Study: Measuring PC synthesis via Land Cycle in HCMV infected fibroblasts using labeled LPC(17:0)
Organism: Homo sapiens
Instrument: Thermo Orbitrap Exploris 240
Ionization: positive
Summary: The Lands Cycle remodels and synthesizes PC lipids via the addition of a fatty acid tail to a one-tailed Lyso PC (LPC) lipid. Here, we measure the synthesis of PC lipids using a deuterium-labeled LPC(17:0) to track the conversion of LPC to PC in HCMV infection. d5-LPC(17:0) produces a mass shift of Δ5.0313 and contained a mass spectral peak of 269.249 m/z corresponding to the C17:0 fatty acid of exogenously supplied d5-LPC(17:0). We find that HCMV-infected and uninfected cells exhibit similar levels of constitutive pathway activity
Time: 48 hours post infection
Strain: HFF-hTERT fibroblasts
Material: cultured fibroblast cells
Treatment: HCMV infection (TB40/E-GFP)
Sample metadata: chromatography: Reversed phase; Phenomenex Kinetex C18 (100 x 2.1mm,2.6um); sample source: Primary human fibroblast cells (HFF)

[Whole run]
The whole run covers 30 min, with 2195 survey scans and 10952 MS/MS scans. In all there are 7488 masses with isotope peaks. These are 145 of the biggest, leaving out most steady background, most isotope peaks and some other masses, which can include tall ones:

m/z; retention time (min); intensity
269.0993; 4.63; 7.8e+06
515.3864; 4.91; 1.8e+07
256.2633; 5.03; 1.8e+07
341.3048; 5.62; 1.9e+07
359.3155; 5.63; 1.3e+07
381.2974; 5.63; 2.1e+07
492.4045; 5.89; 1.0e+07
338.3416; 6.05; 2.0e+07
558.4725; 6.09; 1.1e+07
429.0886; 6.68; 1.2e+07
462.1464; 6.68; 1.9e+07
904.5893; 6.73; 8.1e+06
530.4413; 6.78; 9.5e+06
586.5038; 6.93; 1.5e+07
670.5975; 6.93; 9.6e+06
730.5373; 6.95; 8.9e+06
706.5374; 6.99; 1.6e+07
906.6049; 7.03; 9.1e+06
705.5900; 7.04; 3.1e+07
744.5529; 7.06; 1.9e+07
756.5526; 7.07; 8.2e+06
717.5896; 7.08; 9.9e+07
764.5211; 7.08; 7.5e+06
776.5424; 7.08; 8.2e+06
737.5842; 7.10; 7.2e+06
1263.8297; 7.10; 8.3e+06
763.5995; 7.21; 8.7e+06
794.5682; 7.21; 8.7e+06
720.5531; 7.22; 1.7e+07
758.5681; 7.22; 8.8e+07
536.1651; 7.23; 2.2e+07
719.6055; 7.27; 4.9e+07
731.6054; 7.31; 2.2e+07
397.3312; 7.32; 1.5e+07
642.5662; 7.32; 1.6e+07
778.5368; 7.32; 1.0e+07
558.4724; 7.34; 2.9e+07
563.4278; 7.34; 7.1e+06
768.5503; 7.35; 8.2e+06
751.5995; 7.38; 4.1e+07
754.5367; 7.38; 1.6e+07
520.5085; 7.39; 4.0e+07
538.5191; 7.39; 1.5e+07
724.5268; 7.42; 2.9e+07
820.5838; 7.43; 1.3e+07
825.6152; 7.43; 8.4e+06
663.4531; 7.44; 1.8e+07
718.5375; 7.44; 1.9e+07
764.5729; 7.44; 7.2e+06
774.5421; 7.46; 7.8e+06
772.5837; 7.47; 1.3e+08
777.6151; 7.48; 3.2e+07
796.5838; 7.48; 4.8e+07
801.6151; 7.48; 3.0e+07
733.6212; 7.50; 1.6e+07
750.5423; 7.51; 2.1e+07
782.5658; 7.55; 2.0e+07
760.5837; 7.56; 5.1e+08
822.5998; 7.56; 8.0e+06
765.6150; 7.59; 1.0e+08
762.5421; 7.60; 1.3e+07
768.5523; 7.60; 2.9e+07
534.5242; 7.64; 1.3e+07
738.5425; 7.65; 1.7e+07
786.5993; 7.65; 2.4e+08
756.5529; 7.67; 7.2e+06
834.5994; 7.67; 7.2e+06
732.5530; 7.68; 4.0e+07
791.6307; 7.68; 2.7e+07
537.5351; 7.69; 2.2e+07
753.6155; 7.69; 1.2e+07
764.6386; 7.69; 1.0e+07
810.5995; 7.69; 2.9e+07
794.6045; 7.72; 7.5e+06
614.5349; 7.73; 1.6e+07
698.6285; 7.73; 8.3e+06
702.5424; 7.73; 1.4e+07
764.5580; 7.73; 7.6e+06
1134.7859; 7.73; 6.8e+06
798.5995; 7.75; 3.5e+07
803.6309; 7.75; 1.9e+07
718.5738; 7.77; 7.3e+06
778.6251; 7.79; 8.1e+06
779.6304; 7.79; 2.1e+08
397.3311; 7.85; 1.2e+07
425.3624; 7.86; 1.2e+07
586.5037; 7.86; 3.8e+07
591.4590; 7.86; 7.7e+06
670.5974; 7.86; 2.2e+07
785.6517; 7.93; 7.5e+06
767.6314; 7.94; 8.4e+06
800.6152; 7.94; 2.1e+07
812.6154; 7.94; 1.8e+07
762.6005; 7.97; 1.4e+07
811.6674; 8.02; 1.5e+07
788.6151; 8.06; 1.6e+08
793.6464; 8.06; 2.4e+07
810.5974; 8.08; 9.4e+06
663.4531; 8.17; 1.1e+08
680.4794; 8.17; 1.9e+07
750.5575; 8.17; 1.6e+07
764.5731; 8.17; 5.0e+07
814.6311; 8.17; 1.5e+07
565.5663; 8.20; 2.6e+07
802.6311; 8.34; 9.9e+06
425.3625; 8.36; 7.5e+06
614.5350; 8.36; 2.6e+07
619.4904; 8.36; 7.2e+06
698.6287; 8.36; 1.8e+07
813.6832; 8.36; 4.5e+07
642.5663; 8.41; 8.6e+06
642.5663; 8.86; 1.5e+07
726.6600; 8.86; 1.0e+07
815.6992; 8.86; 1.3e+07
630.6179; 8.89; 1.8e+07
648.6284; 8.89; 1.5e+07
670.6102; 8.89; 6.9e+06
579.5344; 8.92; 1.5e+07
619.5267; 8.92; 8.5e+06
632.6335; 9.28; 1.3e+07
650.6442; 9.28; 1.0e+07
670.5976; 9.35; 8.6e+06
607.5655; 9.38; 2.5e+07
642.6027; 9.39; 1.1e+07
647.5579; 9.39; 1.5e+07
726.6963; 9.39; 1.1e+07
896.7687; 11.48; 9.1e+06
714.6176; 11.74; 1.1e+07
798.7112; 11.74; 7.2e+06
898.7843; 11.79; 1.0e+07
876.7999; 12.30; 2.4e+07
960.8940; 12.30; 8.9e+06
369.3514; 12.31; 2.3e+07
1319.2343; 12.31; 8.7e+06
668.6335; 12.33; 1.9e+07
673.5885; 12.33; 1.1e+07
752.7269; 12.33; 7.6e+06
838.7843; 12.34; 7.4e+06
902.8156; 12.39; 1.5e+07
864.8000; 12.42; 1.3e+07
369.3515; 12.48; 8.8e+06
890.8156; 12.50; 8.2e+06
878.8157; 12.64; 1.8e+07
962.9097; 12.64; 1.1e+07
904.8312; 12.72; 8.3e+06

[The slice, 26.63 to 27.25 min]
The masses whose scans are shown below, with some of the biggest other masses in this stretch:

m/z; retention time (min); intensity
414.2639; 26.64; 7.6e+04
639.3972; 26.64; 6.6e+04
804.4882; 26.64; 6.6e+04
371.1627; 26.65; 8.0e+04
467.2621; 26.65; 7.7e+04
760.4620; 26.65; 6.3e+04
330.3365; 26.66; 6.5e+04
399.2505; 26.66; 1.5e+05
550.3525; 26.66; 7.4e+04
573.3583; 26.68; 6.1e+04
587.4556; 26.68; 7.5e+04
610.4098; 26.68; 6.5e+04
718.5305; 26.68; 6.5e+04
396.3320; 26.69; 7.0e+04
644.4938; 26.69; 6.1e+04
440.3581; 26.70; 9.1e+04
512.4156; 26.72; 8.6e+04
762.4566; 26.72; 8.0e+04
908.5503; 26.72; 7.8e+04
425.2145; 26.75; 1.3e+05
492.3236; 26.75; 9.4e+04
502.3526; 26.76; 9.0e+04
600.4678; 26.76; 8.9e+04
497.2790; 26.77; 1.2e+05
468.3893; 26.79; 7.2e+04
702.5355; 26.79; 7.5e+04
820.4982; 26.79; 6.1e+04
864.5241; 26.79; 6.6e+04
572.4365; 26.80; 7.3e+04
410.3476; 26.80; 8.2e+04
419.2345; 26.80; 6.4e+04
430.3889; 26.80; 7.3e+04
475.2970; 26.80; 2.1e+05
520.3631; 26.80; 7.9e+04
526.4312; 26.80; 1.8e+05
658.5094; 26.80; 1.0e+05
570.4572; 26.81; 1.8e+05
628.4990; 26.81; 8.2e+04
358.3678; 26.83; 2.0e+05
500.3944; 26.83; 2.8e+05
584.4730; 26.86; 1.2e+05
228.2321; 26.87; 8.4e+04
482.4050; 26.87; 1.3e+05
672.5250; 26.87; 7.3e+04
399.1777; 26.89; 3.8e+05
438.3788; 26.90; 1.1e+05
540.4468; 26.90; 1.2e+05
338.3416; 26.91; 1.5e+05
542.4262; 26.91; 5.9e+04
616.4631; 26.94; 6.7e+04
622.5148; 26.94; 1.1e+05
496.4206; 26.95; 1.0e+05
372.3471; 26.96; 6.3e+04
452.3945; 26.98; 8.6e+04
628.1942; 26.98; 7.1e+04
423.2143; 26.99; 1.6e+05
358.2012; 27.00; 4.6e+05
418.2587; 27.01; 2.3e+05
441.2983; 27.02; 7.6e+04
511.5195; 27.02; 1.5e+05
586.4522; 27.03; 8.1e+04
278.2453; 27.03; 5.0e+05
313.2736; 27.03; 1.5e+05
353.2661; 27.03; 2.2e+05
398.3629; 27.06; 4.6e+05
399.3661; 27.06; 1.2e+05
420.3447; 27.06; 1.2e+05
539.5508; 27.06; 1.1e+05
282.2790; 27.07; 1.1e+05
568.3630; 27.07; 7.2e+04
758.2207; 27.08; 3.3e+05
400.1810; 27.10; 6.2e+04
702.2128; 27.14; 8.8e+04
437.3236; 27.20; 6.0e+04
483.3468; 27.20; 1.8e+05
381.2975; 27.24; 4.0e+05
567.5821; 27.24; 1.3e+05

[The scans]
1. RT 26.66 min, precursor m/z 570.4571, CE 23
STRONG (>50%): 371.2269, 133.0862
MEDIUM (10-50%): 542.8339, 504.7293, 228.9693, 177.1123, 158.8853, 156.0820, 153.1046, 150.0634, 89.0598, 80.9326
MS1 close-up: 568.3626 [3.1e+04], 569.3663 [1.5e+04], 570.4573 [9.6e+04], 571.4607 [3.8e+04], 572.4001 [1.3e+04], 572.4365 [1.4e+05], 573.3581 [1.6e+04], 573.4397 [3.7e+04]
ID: Tentative composition C29H64NO9+.
Peaks: 371.2269: C16H35O9+; 177.1123: C8H17O4+; 133.0862: C6H13O3+; 89.0598: C4H9O2+

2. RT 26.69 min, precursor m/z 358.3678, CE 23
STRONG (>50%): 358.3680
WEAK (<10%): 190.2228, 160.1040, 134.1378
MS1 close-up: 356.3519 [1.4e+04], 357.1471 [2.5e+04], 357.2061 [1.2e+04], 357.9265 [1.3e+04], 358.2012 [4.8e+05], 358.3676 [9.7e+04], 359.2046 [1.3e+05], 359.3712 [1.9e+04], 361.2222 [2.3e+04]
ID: Tentative composition C22H48NO2+. The spectrum may be mixed.

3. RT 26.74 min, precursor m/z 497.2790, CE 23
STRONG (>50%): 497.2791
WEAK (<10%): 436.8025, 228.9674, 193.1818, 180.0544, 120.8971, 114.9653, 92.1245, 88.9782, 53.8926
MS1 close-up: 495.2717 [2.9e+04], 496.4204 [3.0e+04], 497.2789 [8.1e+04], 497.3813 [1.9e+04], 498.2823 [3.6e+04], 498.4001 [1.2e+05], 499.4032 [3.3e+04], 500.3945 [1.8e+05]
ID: Tentative composition C28H43NaO4P+. Another ion of the same compound would help confirm this.

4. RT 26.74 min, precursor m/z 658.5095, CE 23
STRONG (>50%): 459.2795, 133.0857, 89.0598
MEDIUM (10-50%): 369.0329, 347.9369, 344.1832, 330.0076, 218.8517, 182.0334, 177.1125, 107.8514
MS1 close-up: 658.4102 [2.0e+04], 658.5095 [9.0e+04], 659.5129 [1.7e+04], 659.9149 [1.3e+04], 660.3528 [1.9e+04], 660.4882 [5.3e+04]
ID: Tentative composition C33H72NO11+.
Ranked candidates for C33H68O11 [M+NH4]+: C13-Alcohol-10-ethoxylate, CCCCCCCCCCCCCOCCOCCOCCOCCOCCOCCOCCOCCOCCOCCO (0.18); CCCCCCCCCCCC(C)OCCOCCOCCOCCOCCOCCOCCOCCOCCOCCO (0.06); other (0.76)
Peaks: 459.2795: C20H43O11+; 344.1832: C17H28O7+•; 177.1125: C8H17O4+; 133.0857: C6H13O3+; 89.0598: C4H9O2+

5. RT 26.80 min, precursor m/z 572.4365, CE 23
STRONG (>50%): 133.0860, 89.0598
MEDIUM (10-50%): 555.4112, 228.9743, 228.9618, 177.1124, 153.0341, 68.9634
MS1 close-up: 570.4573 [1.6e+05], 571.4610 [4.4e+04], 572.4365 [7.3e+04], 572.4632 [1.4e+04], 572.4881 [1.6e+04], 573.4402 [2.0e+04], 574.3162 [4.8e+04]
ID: [M+NH4]+ of C28H58O10; a weak lead is CCCCCCCCCCOCCOCCOCCOCCOCCOCCOCCOCCOCCO or something close to it. Likely class: Organooxygen compounds.
Peaks: 555.4112: C28H59O10+ loss of NH3; 177.1124: C8H17O4+; 133.0860: C6H13O3+; 89.0598: C4H9O2+

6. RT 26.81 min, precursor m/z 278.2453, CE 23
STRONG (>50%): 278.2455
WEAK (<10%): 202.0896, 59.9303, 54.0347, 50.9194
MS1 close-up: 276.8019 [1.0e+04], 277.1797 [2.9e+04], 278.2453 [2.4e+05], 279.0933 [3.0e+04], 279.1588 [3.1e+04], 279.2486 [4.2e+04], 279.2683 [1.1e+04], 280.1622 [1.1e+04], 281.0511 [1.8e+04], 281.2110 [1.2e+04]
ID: Tentative composition C16H33NNaO+. Another ion of the same compound would help confirm this.

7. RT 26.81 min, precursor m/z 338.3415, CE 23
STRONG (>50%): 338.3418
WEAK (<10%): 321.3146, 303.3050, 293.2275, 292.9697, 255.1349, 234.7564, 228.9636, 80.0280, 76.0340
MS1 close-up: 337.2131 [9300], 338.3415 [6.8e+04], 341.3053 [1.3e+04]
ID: Ion formula C22H44NO+; adduct and structure open.

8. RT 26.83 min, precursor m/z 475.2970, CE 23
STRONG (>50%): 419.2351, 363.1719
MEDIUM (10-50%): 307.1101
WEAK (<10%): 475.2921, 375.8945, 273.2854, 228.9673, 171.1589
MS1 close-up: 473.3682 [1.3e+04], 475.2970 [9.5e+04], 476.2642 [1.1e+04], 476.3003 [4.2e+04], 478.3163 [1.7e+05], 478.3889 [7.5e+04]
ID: Appears at about the same time as scan 3, and the two masses fit one molecule, C28H43O4P, as [M+Na]+ there and [M+H]+ here. [M+H]+ of C28H43O4P; best candidate, uncertain: bis(2,4-ditert-butylphenyl) hydrogen phosphate, CC(C)(C)c1ccc(OP(=O)(O)Oc2ccc(C(C)(C)C)cc2C(C)(C)C)c(C(C)(C)C)c1.
Ranked candidates for C28H43O4P [M+H]+: bis(2,4-ditert-butylphenyl) hydrogen phosphate, CC(C)(C)c1ccc(OP(=O)(O)Oc2ccc(C(C)(C)C)cc2C(C)(C)C)c(C(C)(C)C)c1 (0.56); other (0.44)
Peaks: 475.2921: precursor; 419.2351: C24H36O4P+ loss of C4H8; 363.1719: C20H28O4P+; 307.1101: C16H20O4P+

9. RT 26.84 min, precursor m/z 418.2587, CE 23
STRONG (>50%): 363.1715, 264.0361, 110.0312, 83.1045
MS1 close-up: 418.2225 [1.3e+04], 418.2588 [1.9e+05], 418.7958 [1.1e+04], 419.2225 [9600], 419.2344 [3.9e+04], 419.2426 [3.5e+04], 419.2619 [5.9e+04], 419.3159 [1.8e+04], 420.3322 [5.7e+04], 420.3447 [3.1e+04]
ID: Tentative composition C24H36NO5+. Some main peaks are unassigned, so the spectrum may be mixed.

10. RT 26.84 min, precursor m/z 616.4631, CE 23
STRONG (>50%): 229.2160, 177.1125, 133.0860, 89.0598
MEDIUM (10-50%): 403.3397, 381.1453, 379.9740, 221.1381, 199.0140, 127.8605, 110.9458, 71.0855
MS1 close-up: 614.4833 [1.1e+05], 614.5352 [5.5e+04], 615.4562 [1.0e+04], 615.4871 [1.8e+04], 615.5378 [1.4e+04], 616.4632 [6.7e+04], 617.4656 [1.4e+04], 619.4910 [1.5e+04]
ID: Likely formula C30H62O11 ([M+NH4]+, ion C30H66NO11+). A better scan would help confirm this.
Ranked candidates for C30H62O11 [M+NH4]+: CCCCCCCCCCOCCOCCOCCOCCOCCOCCOCCOCCOCCOCCO (0.37); CCCCCCCCCCCCOOCCOCCOCCOCCOCCOCCOCCOCCOCCO (0.09); CCCCCCOCCOCCOCCOCCOCCOCCOCCOCCOCCOCCOCCCC (0.08); other (0.46)
Peaks: 229.2160: C14H29O2+; 221.1381: C10H21O5+; 177.1125: C8H17O4+; 133.0860: C6H13O3+; 89.0598: C4H9O2+; 71.0855: C5H11+

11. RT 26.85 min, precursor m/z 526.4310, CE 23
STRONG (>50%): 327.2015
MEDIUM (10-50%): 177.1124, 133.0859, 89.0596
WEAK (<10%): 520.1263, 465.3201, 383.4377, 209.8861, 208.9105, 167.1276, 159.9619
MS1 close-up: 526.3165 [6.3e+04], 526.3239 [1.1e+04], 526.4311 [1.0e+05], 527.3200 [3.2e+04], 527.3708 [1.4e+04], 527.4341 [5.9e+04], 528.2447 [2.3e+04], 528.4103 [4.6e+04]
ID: Likely formula C27H56O8 ([M+NH4]+, ion C27H60NO8+).
Ranked candidates for C27H56O8 [M+NH4]+: CCCCCCCCCCCCCOCCOCCOCCOCCOCCOCCOCCO (0.19); CCCCCCCCCCCC(C)OCCOCCOCCOCCOCCOCCOCCO (in silico) (0.10); other (0.71)
Peaks: 327.2015: C14H31O8+

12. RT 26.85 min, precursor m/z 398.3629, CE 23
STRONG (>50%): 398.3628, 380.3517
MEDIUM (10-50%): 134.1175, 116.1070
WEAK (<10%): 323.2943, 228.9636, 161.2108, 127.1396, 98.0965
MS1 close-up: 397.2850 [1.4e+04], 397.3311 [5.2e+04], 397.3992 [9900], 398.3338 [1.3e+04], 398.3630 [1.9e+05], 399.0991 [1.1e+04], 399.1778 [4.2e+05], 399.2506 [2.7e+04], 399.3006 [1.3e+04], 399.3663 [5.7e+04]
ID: Tentatively the lipid FA 18:1 amide of diisopropanolamine (C24H47NO3, [M+H]+).
Peaks: 398.3628: precursor; 380.3517: C24H46NO2+ loss of H2O; 323.2943: C21H39O2+ loss of C3H9NO; 134.1175: C6H16NO2+; 116.1070: C6H14NO+; 98.0965: C6H12N+

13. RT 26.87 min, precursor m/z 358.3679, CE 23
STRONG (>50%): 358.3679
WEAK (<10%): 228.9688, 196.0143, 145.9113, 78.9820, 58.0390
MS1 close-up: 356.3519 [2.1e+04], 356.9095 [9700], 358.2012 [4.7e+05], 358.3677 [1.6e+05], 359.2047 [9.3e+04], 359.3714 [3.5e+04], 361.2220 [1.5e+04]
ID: Tentative composition C22H48NO2+. The spectrum may be mixed.

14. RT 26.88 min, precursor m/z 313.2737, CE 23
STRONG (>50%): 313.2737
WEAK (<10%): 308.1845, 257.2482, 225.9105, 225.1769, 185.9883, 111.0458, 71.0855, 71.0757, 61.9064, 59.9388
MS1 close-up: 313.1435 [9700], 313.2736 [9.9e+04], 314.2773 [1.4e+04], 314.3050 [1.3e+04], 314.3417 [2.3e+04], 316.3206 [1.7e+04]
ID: Tentative composition C19H37O3+. Possibly formed in the source.

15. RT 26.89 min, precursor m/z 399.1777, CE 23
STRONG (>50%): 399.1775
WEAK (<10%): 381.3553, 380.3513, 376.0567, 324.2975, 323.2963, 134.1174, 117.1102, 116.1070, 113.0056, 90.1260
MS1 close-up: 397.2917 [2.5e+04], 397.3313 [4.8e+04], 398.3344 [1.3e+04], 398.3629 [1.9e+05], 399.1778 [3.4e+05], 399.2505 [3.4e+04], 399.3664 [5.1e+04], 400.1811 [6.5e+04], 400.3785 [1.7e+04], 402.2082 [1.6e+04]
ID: Not annotated.

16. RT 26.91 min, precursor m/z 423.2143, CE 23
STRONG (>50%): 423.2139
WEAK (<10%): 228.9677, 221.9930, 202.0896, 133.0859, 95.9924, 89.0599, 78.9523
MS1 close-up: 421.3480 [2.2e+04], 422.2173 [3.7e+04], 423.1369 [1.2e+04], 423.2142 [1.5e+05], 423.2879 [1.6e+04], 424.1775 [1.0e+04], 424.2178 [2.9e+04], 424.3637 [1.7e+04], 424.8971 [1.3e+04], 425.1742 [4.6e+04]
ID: Tentative composition C24H32NaO5+. Another ion of the same compound would help confirm this.

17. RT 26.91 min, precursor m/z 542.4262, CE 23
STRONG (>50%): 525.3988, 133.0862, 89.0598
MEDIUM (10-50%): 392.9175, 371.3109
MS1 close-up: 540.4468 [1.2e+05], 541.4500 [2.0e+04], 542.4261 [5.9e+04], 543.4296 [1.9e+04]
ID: Tentative composition C27H60NO9+.
Ranked candidates for C27H56O9 [M+NH4]+: CCCCCCCCCCCOCCOCCOCCOCCOCCOCCOCCOCCO (0.37); other (0.63)
Peaks: 525.3988: C27H57O9+ loss of NH3; 133.0862: C6H13O3+; 89.0598: C4H9O2+

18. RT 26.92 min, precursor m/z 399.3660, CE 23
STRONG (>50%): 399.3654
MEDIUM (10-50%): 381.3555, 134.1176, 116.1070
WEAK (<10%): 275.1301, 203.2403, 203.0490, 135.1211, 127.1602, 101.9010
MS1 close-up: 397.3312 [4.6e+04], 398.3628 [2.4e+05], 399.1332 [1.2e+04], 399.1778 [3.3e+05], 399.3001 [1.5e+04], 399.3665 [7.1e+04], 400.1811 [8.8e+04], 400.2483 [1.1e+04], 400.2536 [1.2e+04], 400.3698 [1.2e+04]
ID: Ion formula C24H48NO3+; adduct and structure open. What was isolated is the M+1 isotope of that ion. The spectrum may be mixed.

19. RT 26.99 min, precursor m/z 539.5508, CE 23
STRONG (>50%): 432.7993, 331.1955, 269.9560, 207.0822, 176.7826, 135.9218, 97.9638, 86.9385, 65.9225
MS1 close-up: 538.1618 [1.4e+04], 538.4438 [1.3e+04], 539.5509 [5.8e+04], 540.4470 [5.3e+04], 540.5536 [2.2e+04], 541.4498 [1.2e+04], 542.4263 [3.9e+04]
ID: Likely inorganic or metal-containing ion.

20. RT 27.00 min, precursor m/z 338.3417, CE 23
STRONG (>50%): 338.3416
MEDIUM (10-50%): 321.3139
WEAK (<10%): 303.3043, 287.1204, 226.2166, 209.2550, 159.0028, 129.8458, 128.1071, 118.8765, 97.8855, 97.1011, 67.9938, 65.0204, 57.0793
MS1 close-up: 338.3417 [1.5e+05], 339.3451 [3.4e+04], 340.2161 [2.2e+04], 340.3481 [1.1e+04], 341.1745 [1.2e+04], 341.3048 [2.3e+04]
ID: Likely formula C22H43NO ([M+H]+, ion C22H44NO+).

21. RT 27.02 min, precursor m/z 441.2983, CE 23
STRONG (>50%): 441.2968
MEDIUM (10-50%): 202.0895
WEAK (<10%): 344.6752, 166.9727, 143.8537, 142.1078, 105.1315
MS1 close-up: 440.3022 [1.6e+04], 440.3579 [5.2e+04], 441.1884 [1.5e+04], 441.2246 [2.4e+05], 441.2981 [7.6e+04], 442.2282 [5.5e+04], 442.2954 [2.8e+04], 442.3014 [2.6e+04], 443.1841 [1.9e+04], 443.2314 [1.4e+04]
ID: Tentative composition C26H42NaO4+. Another ion of the same compound would help confirm this. The spectrum may be mixed.

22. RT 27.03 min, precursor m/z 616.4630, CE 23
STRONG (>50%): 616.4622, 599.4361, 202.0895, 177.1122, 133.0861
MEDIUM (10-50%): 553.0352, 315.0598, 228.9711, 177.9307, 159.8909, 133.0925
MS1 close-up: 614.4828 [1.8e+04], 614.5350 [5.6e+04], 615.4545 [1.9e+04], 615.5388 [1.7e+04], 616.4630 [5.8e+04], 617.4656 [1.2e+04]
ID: Ion formula C30H66NO11+; adduct and structure open. A better scan would help confirm this.

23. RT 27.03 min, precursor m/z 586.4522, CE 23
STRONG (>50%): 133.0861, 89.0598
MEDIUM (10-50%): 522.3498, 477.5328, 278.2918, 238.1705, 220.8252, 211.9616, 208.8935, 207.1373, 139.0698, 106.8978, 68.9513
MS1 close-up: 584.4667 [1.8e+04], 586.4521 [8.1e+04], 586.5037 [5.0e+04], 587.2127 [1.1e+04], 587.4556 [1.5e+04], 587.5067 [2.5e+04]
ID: Tentative composition C29H64NO10+. A better scan would help confirm this. Some main peaks are unassigned, so the spectrum may be mixed.

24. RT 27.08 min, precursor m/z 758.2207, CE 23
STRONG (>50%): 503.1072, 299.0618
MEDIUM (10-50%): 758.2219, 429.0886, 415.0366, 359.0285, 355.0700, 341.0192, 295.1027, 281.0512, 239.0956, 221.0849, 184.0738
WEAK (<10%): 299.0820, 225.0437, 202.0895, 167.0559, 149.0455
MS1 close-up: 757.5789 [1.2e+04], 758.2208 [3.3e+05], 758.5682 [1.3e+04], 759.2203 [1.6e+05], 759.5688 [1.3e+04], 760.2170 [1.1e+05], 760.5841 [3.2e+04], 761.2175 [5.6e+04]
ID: No annotation.

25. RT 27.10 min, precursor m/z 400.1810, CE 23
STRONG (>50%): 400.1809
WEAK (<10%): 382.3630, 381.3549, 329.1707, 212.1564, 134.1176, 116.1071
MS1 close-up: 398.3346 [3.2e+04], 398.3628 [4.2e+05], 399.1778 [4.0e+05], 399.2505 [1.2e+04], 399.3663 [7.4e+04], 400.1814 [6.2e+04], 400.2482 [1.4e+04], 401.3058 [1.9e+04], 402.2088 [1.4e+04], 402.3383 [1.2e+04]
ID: Unassigned.

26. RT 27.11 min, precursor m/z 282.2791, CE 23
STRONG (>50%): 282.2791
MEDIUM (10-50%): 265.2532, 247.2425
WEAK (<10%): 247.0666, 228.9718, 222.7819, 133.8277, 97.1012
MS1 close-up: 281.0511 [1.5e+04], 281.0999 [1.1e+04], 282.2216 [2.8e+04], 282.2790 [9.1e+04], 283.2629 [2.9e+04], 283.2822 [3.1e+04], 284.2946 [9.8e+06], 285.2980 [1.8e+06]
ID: Ion formula C18H36NO+; adduct and structure open.
Peaks: 282.2791: precursor; 265.2532: C18H33O+ loss of NH3; 247.2425: C18H31+ loss of H2O + NH3; 97.1012: C7H13+

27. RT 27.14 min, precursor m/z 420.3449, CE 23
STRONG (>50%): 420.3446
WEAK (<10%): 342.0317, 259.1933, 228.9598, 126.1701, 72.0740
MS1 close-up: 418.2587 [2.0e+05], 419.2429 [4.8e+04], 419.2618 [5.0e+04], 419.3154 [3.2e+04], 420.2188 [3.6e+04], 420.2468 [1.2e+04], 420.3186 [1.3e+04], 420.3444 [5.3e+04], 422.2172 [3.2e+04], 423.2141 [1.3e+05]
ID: Ion formula C24H47NNaO3+; adduct and structure open. Another ion of the same compound would help confirm this. The spectrum may be mixed.

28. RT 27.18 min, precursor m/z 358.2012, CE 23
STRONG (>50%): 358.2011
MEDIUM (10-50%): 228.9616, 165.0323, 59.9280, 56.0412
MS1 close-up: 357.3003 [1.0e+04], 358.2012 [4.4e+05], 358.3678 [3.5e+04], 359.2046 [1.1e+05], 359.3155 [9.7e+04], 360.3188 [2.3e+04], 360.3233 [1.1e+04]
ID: Tentative composition C21H28NO4+. A better scan would help confirm this.

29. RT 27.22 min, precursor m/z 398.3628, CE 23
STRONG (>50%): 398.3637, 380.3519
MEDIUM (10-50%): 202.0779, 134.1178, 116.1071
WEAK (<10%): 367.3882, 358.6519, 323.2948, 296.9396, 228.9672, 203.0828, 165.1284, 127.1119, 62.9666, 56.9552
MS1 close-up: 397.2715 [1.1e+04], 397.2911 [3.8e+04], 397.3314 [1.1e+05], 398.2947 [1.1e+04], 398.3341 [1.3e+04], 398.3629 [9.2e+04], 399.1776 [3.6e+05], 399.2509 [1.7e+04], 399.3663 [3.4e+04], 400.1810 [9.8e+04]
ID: Tentatively the lipid FA 18:1 amide of diisopropanolamine (C24H47NO3, [M+H]+).
Peaks: 398.3637: precursor; 380.3519: C24H46NO2+ loss of H2O; 323.2948: C21H39O2+ loss of C3H9NO; 134.1178: C6H16NO2+; 127.1119: C8H15O+; 116.1071: C6H14NO+

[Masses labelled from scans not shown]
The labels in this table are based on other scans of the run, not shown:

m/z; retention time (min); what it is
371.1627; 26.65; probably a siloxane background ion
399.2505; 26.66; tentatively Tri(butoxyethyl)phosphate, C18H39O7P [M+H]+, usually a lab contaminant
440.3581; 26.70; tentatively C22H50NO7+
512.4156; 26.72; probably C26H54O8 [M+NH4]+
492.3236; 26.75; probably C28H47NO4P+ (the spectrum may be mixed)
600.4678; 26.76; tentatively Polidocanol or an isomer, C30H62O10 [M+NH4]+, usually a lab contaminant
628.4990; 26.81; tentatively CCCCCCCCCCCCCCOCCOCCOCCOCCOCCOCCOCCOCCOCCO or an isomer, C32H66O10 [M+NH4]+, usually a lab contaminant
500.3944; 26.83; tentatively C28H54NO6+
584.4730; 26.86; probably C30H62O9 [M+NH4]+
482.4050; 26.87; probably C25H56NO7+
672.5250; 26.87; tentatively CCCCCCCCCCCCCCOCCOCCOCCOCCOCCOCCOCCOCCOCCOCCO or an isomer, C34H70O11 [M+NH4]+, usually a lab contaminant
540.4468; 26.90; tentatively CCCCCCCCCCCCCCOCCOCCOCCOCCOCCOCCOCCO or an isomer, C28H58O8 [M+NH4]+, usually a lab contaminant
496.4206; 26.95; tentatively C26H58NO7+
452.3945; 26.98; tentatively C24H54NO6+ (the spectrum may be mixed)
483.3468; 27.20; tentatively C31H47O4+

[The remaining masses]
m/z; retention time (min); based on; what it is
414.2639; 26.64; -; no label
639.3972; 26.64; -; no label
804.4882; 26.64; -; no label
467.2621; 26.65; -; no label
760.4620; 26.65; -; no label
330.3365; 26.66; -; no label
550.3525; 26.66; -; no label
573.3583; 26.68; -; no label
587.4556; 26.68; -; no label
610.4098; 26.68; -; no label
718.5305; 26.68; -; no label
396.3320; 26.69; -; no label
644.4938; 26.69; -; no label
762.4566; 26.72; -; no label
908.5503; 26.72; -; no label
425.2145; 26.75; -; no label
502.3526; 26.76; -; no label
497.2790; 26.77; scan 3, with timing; probably [M+Na]+ of the molecule that gives 475.2970 (C28H43O4P), usually a lab contaminant
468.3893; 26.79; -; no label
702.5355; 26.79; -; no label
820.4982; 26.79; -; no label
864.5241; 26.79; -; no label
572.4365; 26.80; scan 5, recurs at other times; tentatively CCCCCCCCCCOCCOCCOCCOCCOCCOCCOCCOCCOCCO or an isomer, C28H58O10 [M+NH4]+, usually a lab contaminant (perhaps background, or a peak's tail)
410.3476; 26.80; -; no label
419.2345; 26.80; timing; probably an in-source fragment of the molecule that gives 475.2970 (C28H43O4P), usually a lab contaminant
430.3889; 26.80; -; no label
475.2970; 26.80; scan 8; tentatively bis(2,4-ditert-butylphenyl) hydrogen phosphate, C28H43O4P [M+H]+, usually a lab contaminant
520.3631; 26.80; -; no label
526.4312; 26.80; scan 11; probably C27H56O8 [M+NH4]+
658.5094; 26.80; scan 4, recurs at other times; tentatively C33H72NO11+ (perhaps background, or a peak's tail)
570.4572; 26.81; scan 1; tentatively C29H64NO9+
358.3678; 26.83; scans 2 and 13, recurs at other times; tentatively C22H48NO2+ (the spectrum may be mixed) (perhaps background, or a peak's tail)
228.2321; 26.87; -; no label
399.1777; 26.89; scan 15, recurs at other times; no label (perhaps background, or a peak's tail)
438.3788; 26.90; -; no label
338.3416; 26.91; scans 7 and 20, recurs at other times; probably C22H43NO [M+H]+ (perhaps background, or a peak's tail)
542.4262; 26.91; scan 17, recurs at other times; tentatively C27H60NO9+ (perhaps background, or a peak's tail)
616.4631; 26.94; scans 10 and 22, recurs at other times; probably C30H62O11 [M+NH4]+ (perhaps background, or a peak's tail)
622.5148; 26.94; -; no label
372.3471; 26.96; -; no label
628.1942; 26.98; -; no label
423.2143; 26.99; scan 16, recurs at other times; tentatively C24H32NaO5+ (perhaps background, or a peak's tail)
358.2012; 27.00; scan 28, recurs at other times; tentatively C21H28NO4+ (perhaps background, or a peak's tail)
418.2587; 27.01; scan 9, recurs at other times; tentatively C24H36NO5+ (the spectrum may be mixed) (perhaps background, or a peak's tail)
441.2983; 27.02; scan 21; tentatively C26H42NaO4+ (the spectrum may be mixed)
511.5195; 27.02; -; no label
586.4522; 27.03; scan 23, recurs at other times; tentatively C29H64NO10+ (the spectrum may be mixed) (perhaps background, or a peak's tail)
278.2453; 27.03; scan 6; tentatively C16H33NNaO+
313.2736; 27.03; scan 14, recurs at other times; tentatively C19H37O3+ (perhaps background, or a peak's tail)
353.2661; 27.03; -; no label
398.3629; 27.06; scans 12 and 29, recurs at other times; tentatively FA 18:1 amide of diisopropanolamine, C24H47NO3 [M+H]+, usually a lab contaminant (perhaps background, or a peak's tail)
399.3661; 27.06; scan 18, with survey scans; probably an isotope peak of 398.3629
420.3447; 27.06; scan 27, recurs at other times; probably C24H47NNaO3+ (the spectrum may be mixed) (perhaps background, or a peak's tail)
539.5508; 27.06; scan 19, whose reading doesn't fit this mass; no label
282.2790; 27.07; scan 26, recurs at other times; C18H36NO+ (perhaps background, or a peak's tail)
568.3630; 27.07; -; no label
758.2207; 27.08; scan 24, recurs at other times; no label (perhaps background, or a peak's tail)
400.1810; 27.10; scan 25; no label
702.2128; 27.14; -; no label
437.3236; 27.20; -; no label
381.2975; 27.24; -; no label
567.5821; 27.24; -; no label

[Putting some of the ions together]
- At 26.80 min, 3 masses probably come from one molecule, tentatively bis(2,4-ditert-butylphenyl) hydrogen phosphate (C28H43O4P), usually a lab contaminant: 475.2970 [M+H]+, 497.2790 [M+Na]+ and 419.2345 fragment.